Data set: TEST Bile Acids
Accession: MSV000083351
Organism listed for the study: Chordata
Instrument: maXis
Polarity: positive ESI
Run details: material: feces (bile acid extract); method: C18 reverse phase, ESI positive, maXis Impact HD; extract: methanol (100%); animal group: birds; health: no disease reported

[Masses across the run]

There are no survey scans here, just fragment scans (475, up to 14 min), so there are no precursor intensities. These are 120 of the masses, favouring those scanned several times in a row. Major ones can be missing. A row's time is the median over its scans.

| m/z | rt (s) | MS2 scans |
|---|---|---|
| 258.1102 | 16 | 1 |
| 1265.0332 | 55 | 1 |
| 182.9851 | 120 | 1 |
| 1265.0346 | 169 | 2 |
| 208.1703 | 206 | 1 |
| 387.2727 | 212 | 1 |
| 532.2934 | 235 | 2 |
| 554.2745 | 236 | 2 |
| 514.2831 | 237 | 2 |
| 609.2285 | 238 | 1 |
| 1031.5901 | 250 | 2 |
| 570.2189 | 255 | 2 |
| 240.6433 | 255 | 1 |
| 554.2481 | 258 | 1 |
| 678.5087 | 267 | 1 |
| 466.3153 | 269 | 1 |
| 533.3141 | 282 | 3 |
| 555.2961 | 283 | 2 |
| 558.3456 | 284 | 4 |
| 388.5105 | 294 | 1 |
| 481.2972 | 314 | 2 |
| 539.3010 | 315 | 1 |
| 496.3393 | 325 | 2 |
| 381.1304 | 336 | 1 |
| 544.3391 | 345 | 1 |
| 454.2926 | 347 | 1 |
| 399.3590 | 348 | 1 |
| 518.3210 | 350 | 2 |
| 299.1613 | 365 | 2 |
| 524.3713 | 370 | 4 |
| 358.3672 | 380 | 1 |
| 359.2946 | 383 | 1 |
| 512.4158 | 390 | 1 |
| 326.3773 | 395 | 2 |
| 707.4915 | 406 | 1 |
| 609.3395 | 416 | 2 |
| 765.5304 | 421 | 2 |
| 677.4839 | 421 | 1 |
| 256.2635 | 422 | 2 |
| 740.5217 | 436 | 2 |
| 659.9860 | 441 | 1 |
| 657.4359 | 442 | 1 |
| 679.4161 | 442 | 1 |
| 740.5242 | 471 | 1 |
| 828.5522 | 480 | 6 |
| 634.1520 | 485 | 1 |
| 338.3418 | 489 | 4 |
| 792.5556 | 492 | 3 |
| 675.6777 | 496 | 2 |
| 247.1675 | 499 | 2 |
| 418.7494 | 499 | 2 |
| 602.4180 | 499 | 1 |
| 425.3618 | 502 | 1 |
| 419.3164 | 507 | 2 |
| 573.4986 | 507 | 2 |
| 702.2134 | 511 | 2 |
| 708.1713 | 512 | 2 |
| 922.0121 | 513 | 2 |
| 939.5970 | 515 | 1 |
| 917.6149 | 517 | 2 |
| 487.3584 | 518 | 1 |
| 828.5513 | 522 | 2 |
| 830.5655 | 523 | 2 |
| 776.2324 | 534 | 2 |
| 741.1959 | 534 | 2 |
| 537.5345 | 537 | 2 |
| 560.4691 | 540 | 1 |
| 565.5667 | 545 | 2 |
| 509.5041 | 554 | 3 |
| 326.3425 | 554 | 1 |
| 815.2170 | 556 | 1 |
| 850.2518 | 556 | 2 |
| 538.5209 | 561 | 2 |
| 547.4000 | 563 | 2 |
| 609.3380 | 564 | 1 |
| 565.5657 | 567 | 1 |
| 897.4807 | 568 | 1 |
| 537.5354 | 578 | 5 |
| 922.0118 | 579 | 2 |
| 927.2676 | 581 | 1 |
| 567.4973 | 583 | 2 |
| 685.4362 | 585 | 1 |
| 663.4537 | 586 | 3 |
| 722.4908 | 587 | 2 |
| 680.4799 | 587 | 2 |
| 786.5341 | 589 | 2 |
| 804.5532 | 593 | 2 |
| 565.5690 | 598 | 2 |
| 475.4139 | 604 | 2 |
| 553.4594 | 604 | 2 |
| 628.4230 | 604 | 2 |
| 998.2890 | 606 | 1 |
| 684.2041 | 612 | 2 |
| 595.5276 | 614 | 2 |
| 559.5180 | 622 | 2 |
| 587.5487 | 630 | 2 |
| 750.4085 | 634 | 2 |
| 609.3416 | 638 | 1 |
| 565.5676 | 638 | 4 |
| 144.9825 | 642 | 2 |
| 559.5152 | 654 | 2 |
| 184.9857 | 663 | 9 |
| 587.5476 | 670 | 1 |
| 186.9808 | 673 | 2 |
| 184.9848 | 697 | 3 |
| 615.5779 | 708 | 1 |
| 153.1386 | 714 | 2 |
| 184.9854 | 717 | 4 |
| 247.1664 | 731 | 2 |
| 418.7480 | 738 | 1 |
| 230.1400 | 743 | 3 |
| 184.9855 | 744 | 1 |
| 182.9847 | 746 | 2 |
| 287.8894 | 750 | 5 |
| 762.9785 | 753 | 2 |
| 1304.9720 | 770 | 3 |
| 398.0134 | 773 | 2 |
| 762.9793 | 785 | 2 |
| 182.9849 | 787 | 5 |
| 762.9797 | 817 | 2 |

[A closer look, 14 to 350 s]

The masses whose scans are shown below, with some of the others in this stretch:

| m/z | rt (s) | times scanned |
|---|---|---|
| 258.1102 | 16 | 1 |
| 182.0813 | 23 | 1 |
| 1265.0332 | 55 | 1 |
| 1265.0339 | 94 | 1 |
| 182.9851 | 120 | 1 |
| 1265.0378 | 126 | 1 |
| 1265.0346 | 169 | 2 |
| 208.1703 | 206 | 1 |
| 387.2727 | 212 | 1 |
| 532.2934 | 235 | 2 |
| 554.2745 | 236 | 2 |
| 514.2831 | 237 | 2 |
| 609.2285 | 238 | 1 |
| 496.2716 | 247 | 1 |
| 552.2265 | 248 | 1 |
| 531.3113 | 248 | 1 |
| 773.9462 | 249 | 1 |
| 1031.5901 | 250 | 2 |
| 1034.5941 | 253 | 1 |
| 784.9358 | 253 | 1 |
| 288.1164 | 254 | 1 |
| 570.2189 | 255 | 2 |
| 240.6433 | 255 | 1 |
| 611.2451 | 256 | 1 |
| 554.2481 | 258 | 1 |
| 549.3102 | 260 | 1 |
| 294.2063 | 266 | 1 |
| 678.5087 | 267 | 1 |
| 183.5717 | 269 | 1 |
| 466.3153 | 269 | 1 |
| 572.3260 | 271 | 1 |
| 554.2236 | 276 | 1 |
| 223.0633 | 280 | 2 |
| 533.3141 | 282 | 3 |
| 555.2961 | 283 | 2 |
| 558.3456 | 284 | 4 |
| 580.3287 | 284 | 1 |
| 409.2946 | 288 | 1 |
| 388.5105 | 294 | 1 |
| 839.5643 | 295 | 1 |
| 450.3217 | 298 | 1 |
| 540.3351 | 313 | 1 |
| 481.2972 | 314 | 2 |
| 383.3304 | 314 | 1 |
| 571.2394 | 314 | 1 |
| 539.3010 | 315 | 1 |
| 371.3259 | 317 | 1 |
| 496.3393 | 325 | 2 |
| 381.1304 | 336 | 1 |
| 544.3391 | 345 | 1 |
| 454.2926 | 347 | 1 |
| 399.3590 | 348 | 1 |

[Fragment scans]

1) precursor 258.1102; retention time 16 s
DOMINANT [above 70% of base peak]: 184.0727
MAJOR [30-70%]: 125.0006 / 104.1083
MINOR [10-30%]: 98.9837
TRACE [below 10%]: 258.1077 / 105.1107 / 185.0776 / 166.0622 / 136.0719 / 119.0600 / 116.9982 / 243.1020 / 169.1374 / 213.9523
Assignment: Tentative composition C8H21NO6P+. This spectrum alone may not be enough to confirm it. Estimated probability 0.81.
Fragment ions: m/z 98.9837 H4O4P+; m/z 125.0006 C2H6O4P+; m/z 166.0622 C5H13NO3P+ (C3H8O3 lost); m/z 184.0727 C5H15NO4P+ (C3H6O2 lost); m/z 258.1077 C8H21NO6P+ (precursor)

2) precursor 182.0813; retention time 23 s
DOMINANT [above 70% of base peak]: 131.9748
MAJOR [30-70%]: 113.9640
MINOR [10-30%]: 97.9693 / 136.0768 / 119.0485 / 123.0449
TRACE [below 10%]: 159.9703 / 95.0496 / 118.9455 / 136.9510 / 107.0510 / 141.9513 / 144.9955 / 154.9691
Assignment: Tentative composition C9H12NO3+. Some main peaks are unassigned, so the spectrum may be mixed.

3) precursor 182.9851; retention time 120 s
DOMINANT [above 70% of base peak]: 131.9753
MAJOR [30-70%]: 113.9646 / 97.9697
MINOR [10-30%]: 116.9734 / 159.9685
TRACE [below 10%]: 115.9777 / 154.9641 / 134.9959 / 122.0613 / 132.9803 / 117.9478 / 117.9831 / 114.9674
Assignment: Likely inorganic or metal-containing ion. Estimated probability 0.80.

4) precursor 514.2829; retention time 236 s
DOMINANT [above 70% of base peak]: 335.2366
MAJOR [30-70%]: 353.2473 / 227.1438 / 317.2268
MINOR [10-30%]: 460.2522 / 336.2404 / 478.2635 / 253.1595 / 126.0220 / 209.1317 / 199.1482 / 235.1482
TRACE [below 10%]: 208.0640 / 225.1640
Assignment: Likely 7-oxo-taurodeoxycholate, CC(CCC(=O)NCCS(=O)(=O)O)C1CCC2C3C(=O)CC4CC(O)CCC4(C)C3CC(O)C12C (C26H43NO7S, [M+H]+). Estimated probability 0.70.
Candidates for C26H43NO7S [M+H]+, with the chance of each: 7-oxo-taurodeoxycholate, CC(CCC(=O)NCCS(=O)(=O)O)C1CCC2C3C(=O)CC4CC(O)CCC4(C)C3CC(O)C12C 0.70; not listed 0.30
Fragment ions: m/z 126.0220 C2H8NO3S+; m/z 199.1482 C15H19+; m/z 208.0640 C7H14NO4S+; m/z 209.1317 C16H17+; m/z 225.1640 C17H21+; m/z 227.1438 C16H19O+; m/z 235.1482 C18H19+; m/z 253.1595 C18H21O+; m/z 317.2268 C24H29+; m/z 335.2366 C24H31O+; m/z 353.2473 C24H33O2+; m/z 460.2522 C26H38NO4S+ (3 H2O lost); m/z 478.2635 C26H40NO5S+ (2 H2O lost)

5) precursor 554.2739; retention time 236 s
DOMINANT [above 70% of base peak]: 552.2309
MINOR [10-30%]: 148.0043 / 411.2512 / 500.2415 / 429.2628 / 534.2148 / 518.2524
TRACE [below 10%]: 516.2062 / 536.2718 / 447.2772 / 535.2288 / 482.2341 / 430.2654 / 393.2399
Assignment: Likely formula C26H45NO8S ([M+Na]+, ion C26H45NNaO8S+).

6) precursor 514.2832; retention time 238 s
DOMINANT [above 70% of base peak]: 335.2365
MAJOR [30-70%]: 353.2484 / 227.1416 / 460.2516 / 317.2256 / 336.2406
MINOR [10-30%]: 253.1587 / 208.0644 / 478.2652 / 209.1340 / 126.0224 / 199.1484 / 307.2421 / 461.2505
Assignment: [M+H]+ of C26H43NO7S; best candidate, uncertain: 7-oxo-taurodeoxycholate, CC(CCC(=O)NCCS(=O)(=O)O)C1CCC2C3C(=O)CC4CC(O)CCC4(C)C3CC(O)C12C. Estimated probability 0.70. Class: Steroids and steroid derivatives.
Candidates for C26H43NO7S [M+H]+, with the chance of each: 7-oxo-taurodeoxycholate, CC(CCC(=O)NCCS(=O)(=O)O)C1CCC2C3C(=O)CC4CC(O)CCC4(C)C3CC(O)C12C 0.70; not listed 0.30
Fragment ions: m/z 126.0224 C2H8NO3S+; m/z 199.1484 C15H19+; m/z 208.0644 C7H14NO4S+; m/z 253.1587 C18H21O+; m/z 307.2421 C23H31+; m/z 317.2256 C24H29+; m/z 335.2365 C24H31O+; m/z 353.2484 C24H33O2+; m/z 460.2516 C26H38NO4S+ (3 H2O lost)

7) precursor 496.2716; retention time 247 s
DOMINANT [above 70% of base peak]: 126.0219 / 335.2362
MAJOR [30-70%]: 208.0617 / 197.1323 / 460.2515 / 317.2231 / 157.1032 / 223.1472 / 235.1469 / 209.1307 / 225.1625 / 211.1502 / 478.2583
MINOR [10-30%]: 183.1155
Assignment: Ion formula C26H42NO6S+; adduct and structure open. A better scan would help confirm this.

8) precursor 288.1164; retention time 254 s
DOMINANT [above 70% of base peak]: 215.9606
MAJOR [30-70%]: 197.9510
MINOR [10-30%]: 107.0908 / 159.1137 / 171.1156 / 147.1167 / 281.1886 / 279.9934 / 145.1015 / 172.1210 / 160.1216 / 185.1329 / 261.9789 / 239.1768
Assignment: Small ions: 147.1167 C11H15+, 145.1015 C11H13+.

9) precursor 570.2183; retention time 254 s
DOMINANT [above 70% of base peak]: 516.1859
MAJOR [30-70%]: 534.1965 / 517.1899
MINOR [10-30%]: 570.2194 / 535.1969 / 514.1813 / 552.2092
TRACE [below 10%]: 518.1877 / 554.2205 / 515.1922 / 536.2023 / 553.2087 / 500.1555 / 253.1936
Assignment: Mass differences fit H2O to 552.2092, 2 H2O to 534.1965, 3 H2O to 516.1859.

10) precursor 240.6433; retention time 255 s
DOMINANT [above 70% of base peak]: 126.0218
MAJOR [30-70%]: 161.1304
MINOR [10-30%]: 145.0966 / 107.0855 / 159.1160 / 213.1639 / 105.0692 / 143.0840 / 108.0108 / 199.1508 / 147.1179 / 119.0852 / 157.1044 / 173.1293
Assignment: No confident match or formula.

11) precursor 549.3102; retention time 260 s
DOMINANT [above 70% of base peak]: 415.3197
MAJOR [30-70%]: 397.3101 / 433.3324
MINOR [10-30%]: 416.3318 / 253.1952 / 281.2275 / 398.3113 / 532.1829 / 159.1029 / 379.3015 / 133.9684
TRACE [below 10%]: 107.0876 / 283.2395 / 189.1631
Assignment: Ion formula C27H49O9S+; adduct and structure open. A better scan would help confirm this.

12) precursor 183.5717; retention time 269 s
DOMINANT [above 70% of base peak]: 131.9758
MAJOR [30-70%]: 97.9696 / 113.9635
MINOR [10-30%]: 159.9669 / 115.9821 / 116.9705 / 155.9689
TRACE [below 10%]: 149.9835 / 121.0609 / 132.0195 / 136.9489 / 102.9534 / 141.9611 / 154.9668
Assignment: Likely inorganic or metal-containing ion. Estimated probability 0.65.

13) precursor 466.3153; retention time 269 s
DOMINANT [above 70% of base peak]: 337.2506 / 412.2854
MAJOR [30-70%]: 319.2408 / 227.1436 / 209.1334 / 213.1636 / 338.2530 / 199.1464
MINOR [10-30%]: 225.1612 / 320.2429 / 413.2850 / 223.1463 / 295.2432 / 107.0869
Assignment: Ion formula C26H44NO6+; adduct and structure open. A better scan would help confirm this.

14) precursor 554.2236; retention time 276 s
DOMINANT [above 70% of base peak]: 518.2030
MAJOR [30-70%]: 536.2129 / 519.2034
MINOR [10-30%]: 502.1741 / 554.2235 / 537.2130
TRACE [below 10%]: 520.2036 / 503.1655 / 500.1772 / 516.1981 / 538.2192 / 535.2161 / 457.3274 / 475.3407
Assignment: Mass differences fit H2O to 536.2129, 2 H2O to 518.2030.

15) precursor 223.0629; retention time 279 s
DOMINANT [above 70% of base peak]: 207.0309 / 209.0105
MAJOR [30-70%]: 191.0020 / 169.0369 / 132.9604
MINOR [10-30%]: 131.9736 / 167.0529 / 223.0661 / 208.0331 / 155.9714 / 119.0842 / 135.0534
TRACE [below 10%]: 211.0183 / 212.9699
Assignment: Likely metal adduct ion. Estimated probability 0.67.

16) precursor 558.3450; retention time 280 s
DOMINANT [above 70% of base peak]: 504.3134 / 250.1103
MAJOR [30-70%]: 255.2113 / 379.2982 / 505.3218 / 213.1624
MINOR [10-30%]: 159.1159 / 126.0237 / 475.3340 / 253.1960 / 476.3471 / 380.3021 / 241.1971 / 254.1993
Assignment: [M+H]+ of C29H51NO7S; a weak lead is CC(CCCC(C)C1CCC2C3C(O)CC4CC(O)CCC4(C)C3CC(O)C12C)C(=O)NCCS(=O)(=O)O or something close to it. Estimated probability 0.51. Class: Steroids and steroid derivatives.
Candidates for C29H51NO7S [M+H]+, with the chance of each: CC(CCCC(C)C1CCC2C3C(O)CC4CC(O)CCC4(C)C3CC(O)C12C)C(=O)NCCS(=O)(=O)O 0.27; CC(CCCC(C)C1C(O)CC2C3C(O)CC4CC(O)CCC4(C)C3CCC21C)C(=O)NCCS(=O)(=O)O (in silico) 0.06; CC(CCCC(C)C1CCC2C3C(O)CC4CC(O)CC(O)C4(C)C3CCC12C)C(=O)NCCS(=O)(=O)O 0.05; not listed 0.62
Fragment ions: m/z 159.1159 C12H15+; m/z 250.1103 C10H20NO4S+; m/z 253.1960 C19H25+; m/z 255.2113 C19H27+; m/z 379.2982 C27H39O+; m/z 504.3134 C29H46NO4S+ (3 H2O lost); m/z 505.3218 C29H47NO4S+•

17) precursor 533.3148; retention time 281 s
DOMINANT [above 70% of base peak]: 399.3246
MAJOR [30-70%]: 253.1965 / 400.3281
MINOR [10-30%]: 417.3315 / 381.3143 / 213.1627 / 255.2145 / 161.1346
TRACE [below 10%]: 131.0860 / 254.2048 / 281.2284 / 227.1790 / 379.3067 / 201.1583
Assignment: Ion formula C27H49O8S+; adduct and structure open. Some main peaks are unassigned, so the spectrum may be mixed.

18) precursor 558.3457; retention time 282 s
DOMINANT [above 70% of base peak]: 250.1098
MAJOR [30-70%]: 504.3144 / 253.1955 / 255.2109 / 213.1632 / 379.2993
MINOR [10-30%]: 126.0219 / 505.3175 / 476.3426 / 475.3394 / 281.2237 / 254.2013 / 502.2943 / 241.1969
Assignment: [M+H]+ of C29H51NO7S; a weak lead is CC(CCCC(C)C1CCC2C3C(O)CC4CC(O)CCC4(C)C3CC(O)C12C)C(=O)NCCS(=O)(=O)O or something close to it. Estimated probability 0.51. Class: Steroids and steroid derivatives.
Candidates for C29H51NO7S [M+H]+, with the chance of each: CC(CCCC(C)C1CCC2C3C(O)CC4CC(O)CCC4(C)C3CC(O)C12C)C(=O)NCCS(=O)(=O)O 0.27; CC(CCCC(C)C1C(O)CC2C3C(O)CC4CC(O)CCC4(C)C3CCC21C)C(=O)NCCS(=O)(=O)O (in silico) 0.06; CC(CCCC(C)C1CCC2C3C(O)CC4CC(O)CC(O)C4(C)C3CCC12C)C(=O)NCCS(=O)(=O)O 0.05; not listed 0.62
Fragment ions: m/z 126.0219 C2H8NO3S+; m/z 213.1632 C16H21+; m/z 250.1098 C10H20NO4S+; m/z 253.1955 C19H25+; m/z 255.2109 C19H27+; m/z 379.2993 C27H39O+; m/z 502.2943 C26H46O7S+•; m/z 504.3144 C29H46NO4S+ (3 H2O lost)

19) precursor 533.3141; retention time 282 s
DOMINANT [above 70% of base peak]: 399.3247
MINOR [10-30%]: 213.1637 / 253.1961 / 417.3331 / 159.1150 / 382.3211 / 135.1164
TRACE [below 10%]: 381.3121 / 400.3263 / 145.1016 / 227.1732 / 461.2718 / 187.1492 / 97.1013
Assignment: Ion formula C27H49O8S+; adduct and structure open. Some main peaks are unassigned, so the spectrum may be mixed.

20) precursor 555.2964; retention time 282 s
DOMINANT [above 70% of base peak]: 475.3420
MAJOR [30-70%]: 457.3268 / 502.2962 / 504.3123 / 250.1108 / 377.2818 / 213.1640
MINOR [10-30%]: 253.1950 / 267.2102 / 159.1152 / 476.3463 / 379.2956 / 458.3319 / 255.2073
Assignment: Likely formula C27H48O8S ([M+Na]+, ion C27H48NaO8S+). Estimated probability 0.93. Class: Steroids and steroid derivatives.
Fragment ions: m/z 213.1640 C16H21+; m/z 253.1950 C19H25+; m/z 267.2102 C20H27+; m/z 502.2962 C26H46O7S+•

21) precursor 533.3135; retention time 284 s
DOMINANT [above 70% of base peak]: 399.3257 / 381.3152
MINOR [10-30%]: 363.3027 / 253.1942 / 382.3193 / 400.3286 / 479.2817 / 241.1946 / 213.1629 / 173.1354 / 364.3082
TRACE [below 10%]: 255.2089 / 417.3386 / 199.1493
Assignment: Appears at about the same time as scan 20, and the two masses fit one molecule, C27H48O8S, as [M+Na]+ there and [M+H]+ here. That would make the ion C27H49O8S+.

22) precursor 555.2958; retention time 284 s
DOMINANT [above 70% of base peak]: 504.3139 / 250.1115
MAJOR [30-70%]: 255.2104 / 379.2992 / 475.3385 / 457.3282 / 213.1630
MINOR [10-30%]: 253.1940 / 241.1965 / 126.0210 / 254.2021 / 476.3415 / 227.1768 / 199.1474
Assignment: Likely formula C27H48O8S ([M+Na]+, ion C27H48NaO8S+). Estimated probability 0.83. Class: Steroids and steroid derivatives.
Fragment ions: m/z 199.1474 C15H19+; m/z 213.1630 C16H21+; m/z 253.1940 C19H25+; m/z 254.2021 C19H26+•; m/z 255.2104 C19H27+; m/z 379.2992 C22H44NaOS+; m/z 457.3282 C27H46NaO4+ (H2O4S lost); m/z 475.3385 C27H48NaO5+ (SO3 lost)

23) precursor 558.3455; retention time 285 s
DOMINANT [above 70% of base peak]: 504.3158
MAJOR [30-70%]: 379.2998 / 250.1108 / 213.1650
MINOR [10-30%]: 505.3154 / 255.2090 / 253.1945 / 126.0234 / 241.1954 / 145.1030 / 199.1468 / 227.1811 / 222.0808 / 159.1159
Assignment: Likely formula C29H51NO7S ([M+H]+, ion C29H52NO7S+). Estimated probability 0.81. Class: Steroids and steroid derivatives. A better scan would help confirm this.
Candidates for C29H51NO7S [M+H]+, with the chance of each: CC(CCC(O)C(C)C1CCC2C3CCC4CC(O)CCC4(C)C3CC(O)C12C)C(=O)NCCS(=O)(=O)O (in silico) 0.06; CC(CCC(O)C(C)C1CCC2C3C(O)CC4CC(O)CCC4(C)C3CCC12C)C(=O)NCCS(=O)(=O)O (in silico) 0.04; CC(CCCC(C)C1CCC2C3C(O)CC4CC(O)CCC4(C)C3CC(O)C12C)C(=O)NCCS(=O)(=O)O 0.03; not listed 0.87
Fragment ions: m/z 159.1159 C12H15+; m/z 241.1954 C18H25+; m/z 250.1108 C10H20NO4S+; m/z 253.1945 C19H25+; m/z 379.2998 C27H39O+; m/z 504.3158 C29H46NO4S+ (3 H2O lost)

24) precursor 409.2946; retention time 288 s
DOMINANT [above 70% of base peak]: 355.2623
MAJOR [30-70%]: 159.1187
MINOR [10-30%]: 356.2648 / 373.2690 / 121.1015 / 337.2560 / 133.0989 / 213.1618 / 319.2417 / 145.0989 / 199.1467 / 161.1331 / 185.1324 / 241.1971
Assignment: Ion formula C24H41O5+; adduct and structure open.

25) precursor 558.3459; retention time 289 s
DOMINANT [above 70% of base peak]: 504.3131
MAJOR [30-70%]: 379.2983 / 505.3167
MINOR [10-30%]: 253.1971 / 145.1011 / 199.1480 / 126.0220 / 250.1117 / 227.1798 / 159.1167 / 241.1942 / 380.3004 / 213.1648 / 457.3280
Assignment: [M+H]+ of C29H51NO7S; a weak lead is CC(CCCC(C)C1CCC2C3C(O)CC4CC(O)CCC4(C)C3CC(O)C12C)C(=O)NCCS(=O)(=O)O or something close to it. Estimated probability 0.51.
Candidates for C29H51NO7S [M+H]+, with the chance of each: CC(CCCC(C)C1CCC2C3C(O)CC4CC(O)CCC4(C)C3CC(O)C12C)C(=O)NCCS(=O)(=O)O 0.27; CC(CCCC(C)C1C(O)CC2C3C(O)CC4CC(O)CCC4(C)C3CCC21C)C(=O)NCCS(=O)(=O)O (in silico) 0.06; CC(CCCC(C)C1CCC2C3C(O)CC4CC(O)CC(O)C4(C)C3CCC12C)C(=O)NCCS(=O)(=O)O 0.05; not listed 0.62
Fragment ions: m/z 126.0220 C2H8NO3S+; m/z 145.1011 C11H13+; m/z 159.1167 C12H15+; m/z 199.1480 C15H19+; m/z 227.1798 C17H23+; m/z 241.1942 C18H25+; m/z 250.1117 C10H20NO4S+; m/z 379.2983 C27H39O+; m/z 504.3131 C29H46NO4S+ (3 H2O lost)

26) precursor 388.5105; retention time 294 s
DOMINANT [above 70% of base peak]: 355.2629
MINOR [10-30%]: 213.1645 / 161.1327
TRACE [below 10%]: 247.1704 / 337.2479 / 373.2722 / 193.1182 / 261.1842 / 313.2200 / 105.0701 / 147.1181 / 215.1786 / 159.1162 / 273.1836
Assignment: Small ions: 161.1327 C12H17+, 105.0701 C8H9+.

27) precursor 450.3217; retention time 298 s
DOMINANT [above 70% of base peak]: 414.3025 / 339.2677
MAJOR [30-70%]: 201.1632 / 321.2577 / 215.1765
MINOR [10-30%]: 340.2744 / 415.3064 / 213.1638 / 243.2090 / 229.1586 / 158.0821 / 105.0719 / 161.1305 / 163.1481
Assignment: Ion formula C26H44NO5+; adduct and structure open.

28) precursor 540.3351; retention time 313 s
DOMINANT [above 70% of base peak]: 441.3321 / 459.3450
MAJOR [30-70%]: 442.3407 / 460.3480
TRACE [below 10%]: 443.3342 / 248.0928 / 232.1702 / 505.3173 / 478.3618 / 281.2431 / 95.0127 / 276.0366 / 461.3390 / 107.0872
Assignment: Ion formula C29H50NO6S+; adduct and structure open. A better scan would help confirm this.

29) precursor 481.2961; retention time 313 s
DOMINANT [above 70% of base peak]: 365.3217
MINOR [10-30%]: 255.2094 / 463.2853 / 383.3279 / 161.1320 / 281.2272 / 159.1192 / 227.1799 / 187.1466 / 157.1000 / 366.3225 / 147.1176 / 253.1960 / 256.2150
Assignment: Likely formula C27H48O7S ([M+H-2H2O]+, ion C27H45O5S+).

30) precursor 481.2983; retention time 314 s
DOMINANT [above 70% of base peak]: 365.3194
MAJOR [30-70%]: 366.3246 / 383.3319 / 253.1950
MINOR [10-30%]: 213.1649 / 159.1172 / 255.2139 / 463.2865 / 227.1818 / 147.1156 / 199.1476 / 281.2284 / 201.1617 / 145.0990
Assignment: Likely formula C27H48O7S ([M+H-2H2O]+, ion C27H45O5S+).

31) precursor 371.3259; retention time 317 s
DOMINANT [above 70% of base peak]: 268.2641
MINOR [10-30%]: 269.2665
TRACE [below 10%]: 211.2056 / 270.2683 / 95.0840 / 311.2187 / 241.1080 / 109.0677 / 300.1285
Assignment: Tentative composition C21H43N2O3+. A better scan would help confirm this. Estimated probability 0.90.
Fragment ions: m/z 211.2056 C14H27O+; m/z 268.2641 C17H34NO+

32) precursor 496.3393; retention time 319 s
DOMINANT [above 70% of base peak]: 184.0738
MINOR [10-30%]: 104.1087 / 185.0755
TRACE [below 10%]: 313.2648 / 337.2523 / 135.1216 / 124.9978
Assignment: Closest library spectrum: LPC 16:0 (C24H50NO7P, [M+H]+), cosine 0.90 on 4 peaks; too weak to name it.

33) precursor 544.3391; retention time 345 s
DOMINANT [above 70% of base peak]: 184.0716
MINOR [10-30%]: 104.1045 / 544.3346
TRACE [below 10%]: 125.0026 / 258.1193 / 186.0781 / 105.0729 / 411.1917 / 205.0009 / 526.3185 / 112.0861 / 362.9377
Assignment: Ion formula C28H51NO7P+; adduct and structure open. A better scan would help confirm this.

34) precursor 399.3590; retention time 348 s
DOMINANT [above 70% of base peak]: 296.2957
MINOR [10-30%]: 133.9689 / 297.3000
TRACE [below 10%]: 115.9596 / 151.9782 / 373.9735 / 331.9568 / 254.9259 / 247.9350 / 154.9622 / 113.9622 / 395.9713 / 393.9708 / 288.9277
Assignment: [M+H]+ of C23H46N2O3; probably pendecamaine, CCCCCCCCCCCCCCCC(=O)NCCC[N+](C)(C)CC(=O)[O-] or a near isomer. A better scan would help confirm this. Estimated probability 0.74.
Fragment ions: m/z 296.2957 C19H38NO+

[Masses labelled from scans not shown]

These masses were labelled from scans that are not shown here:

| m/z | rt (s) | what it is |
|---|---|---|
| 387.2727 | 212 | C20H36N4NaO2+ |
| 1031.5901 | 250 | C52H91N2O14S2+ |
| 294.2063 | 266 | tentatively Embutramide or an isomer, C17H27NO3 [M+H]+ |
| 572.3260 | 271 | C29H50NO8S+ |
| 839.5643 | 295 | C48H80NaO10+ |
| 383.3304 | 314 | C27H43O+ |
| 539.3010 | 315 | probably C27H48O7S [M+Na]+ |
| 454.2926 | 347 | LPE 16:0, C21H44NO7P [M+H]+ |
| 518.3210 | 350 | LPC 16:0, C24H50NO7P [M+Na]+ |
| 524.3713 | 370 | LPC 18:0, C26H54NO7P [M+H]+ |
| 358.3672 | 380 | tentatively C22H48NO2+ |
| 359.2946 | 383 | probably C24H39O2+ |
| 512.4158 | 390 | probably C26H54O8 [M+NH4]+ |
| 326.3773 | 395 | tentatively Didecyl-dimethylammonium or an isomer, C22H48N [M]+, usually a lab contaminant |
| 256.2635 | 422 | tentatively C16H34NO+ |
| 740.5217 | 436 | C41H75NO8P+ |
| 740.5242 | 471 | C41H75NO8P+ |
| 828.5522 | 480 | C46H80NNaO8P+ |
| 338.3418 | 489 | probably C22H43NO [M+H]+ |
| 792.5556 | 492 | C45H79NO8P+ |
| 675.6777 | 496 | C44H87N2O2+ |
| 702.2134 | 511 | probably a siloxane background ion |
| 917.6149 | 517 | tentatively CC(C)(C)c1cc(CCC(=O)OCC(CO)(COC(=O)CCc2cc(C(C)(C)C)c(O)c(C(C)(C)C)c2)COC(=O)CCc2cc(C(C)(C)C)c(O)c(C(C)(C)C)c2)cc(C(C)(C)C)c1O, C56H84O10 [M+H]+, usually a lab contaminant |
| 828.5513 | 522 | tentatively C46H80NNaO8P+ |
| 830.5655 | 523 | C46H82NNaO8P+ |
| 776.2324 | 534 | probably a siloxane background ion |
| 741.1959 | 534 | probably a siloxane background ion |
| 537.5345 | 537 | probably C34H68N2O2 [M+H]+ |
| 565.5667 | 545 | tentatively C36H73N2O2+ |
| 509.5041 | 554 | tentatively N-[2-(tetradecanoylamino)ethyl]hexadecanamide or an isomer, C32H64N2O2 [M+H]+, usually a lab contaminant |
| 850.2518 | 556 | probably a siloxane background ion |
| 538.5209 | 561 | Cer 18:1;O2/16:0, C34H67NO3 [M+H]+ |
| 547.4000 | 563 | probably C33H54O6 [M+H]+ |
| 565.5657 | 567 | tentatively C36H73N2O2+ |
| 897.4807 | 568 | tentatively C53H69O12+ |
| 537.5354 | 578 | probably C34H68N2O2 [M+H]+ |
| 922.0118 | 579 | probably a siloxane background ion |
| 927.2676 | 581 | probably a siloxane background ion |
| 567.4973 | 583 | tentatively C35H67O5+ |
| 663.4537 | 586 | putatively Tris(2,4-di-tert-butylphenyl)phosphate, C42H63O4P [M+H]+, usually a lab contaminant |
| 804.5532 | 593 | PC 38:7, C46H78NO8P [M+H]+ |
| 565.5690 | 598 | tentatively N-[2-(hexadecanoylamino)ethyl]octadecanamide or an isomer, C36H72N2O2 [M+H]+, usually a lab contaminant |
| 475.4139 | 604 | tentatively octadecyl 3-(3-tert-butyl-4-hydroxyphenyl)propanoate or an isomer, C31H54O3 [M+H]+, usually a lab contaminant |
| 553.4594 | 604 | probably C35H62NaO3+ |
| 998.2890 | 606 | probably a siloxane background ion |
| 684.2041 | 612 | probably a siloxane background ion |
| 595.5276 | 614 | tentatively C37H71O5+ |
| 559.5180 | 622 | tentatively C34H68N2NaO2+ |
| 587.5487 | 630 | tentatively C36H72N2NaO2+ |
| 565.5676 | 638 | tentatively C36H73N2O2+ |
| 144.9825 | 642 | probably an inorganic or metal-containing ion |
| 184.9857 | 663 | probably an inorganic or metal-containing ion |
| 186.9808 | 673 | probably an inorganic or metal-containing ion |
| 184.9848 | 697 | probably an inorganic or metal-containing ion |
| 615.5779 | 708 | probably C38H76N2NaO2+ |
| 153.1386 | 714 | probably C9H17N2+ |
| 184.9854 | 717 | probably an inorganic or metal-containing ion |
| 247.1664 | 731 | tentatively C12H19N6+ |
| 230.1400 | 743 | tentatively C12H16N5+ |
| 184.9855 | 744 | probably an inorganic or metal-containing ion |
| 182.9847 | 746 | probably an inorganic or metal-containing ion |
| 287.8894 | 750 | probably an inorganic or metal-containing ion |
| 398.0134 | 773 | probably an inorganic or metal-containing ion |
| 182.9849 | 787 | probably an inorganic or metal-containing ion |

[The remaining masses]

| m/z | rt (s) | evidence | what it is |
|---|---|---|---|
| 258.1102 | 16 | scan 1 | tentatively C8H21NO6P+ |
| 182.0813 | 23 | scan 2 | tentatively C9H12NO3+ (the spectrum may be mixed) |
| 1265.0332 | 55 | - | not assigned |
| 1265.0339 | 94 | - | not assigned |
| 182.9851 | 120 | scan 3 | probably an inorganic or metal-containing ion |
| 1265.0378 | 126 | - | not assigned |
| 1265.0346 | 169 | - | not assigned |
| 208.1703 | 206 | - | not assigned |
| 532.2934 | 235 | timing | probably [M+H]+ of the molecule that gives 554.2745 (C26H45NO8S) |
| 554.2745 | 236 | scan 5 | probably C26H45NO8S [M+Na]+ |
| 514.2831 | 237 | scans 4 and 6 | likely 7-oxo-taurodeoxycholate, C26H43NO7S [M+H]+ |
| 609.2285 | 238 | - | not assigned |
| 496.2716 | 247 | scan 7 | probably C26H42NO6S+ |
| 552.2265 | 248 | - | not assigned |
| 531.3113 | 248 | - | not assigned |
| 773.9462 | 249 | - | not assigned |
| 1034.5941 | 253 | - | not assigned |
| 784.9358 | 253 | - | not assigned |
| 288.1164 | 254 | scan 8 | not assigned |
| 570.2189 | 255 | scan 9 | not assigned |
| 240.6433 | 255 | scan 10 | not assigned |
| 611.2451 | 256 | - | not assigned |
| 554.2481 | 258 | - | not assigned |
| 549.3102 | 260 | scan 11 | probably C27H49O9S+ |
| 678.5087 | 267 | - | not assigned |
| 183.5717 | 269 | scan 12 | probably an inorganic or metal-containing ion |
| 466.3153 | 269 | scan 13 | probably C26H44NO6+ |
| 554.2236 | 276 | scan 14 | not assigned |
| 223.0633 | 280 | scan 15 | probably a metal adduct ion |
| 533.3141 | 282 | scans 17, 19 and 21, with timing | probably [M+H]+ of the molecule that gives 555.2961 (C27H48O8S) |
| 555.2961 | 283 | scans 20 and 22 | probably C27H48O8S [M+Na]+ |
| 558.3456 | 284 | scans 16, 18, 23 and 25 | tentatively CC(CCCC(C)C1CCC2C3C(O)CC4CC(O)CCC4(C)C3CC(O)C12C)C(=O)NCCS(=O)(=O)O or an isomer, C29H51NO7S [M+H]+ |
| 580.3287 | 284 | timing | probably [M+Na]+ of the molecule that gives 558.3456 (C29H51NO7S) |
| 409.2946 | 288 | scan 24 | probably C24H41O5+ |
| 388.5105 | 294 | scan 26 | not assigned |
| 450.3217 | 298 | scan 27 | probably C26H44NO5+ |
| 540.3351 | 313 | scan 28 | probably C29H50NO6S+ |
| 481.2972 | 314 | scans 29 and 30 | probably C27H48O7S [M+H-2H2O]+ |
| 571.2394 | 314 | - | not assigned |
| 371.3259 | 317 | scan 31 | tentatively C21H43N2O3+ |
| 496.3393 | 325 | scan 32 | not assigned |
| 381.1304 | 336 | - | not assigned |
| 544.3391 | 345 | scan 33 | probably C28H51NO7P+ |
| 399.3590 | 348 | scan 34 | likely pendecamaine or an isomer, C23H46N2O3 [M+H]+, usually a lab contaminant |
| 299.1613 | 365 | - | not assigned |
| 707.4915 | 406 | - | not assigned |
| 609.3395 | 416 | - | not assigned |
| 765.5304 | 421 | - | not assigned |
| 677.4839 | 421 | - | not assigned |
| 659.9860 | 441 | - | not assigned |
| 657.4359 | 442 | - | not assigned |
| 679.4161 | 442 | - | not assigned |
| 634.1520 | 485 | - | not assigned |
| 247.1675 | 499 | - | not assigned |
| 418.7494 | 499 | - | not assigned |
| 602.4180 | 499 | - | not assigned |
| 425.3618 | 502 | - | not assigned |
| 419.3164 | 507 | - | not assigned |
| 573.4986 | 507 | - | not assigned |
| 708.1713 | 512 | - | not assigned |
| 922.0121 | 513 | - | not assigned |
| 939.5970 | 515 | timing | probably [M+Na]+ of the molecule that gives 917.6149 (C56H84O10), usually a lab contaminant |
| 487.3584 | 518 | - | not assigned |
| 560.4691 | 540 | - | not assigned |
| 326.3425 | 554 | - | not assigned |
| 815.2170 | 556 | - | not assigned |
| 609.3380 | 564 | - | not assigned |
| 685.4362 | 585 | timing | probably [M+Na]+ of the molecule that gives 663.4537 (putatively Tris(2,4-di-tert-butylphenyl)phosphate), usually a lab contaminant |
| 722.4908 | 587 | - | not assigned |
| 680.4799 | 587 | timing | probably [M+NH4]+ of the molecule that gives 663.4537 (putatively Tris(2,4-di-tert-butylphenyl)phosphate), usually a lab contaminant |
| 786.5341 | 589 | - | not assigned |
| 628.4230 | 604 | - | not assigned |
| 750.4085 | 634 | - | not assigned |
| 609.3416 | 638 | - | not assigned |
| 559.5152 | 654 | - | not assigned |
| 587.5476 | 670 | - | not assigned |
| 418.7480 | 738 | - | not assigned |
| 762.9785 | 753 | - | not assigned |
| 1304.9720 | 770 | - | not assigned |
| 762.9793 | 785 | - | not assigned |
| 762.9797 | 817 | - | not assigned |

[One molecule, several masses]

- At 236 s, 2 masses probably come from one molecule, C26H45NO8S: 554.2745 [M+Na]+ and 532.2934 [M+H]+.
- At 283 s, 2 masses probably come from one molecule, C27H48O8S: 555.2961 [M+Na]+ and 533.3141 [M+H]+.
- At 284 s, 2 masses probably come from one molecule, tentatively CC(CCCC(C)C1CCC2C3C(O)CC4CC(O)CCC4(C)C3CC(O)C12C)C(=O)NCCS(=O)(=O)O or an isomer (C29H51NO7S): 558.3456 [M+H]+ and 580.3287 [M+Na]+.
- At 517 s, 2 masses probably come from one molecule, tentatively CC(C)(C)c1cc(CCC(=O)OCC(CO)(COC(=O)CCc2cc(C(C)(C)C)c(O)c(C(C)(C)C)c2)COC(=O)CCc2cc(C(C)(C)C)c(O)c(C(C)(C)C)c2)cc(C(C)(C)C)c1O (C56H84O10), usually a lab contaminant: 917.6149 [M+H]+ and 939.5970 [M+Na]+.
- At 586 s, 3 masses probably come from one molecule, putatively Tris(2,4-di-tert-butylphenyl)phosphate (C42H63O4P), usually a lab contaminant: 663.4537 [M+H]+, 685.4362 [M+Na]+ and 680.4799 [M+NH4]+.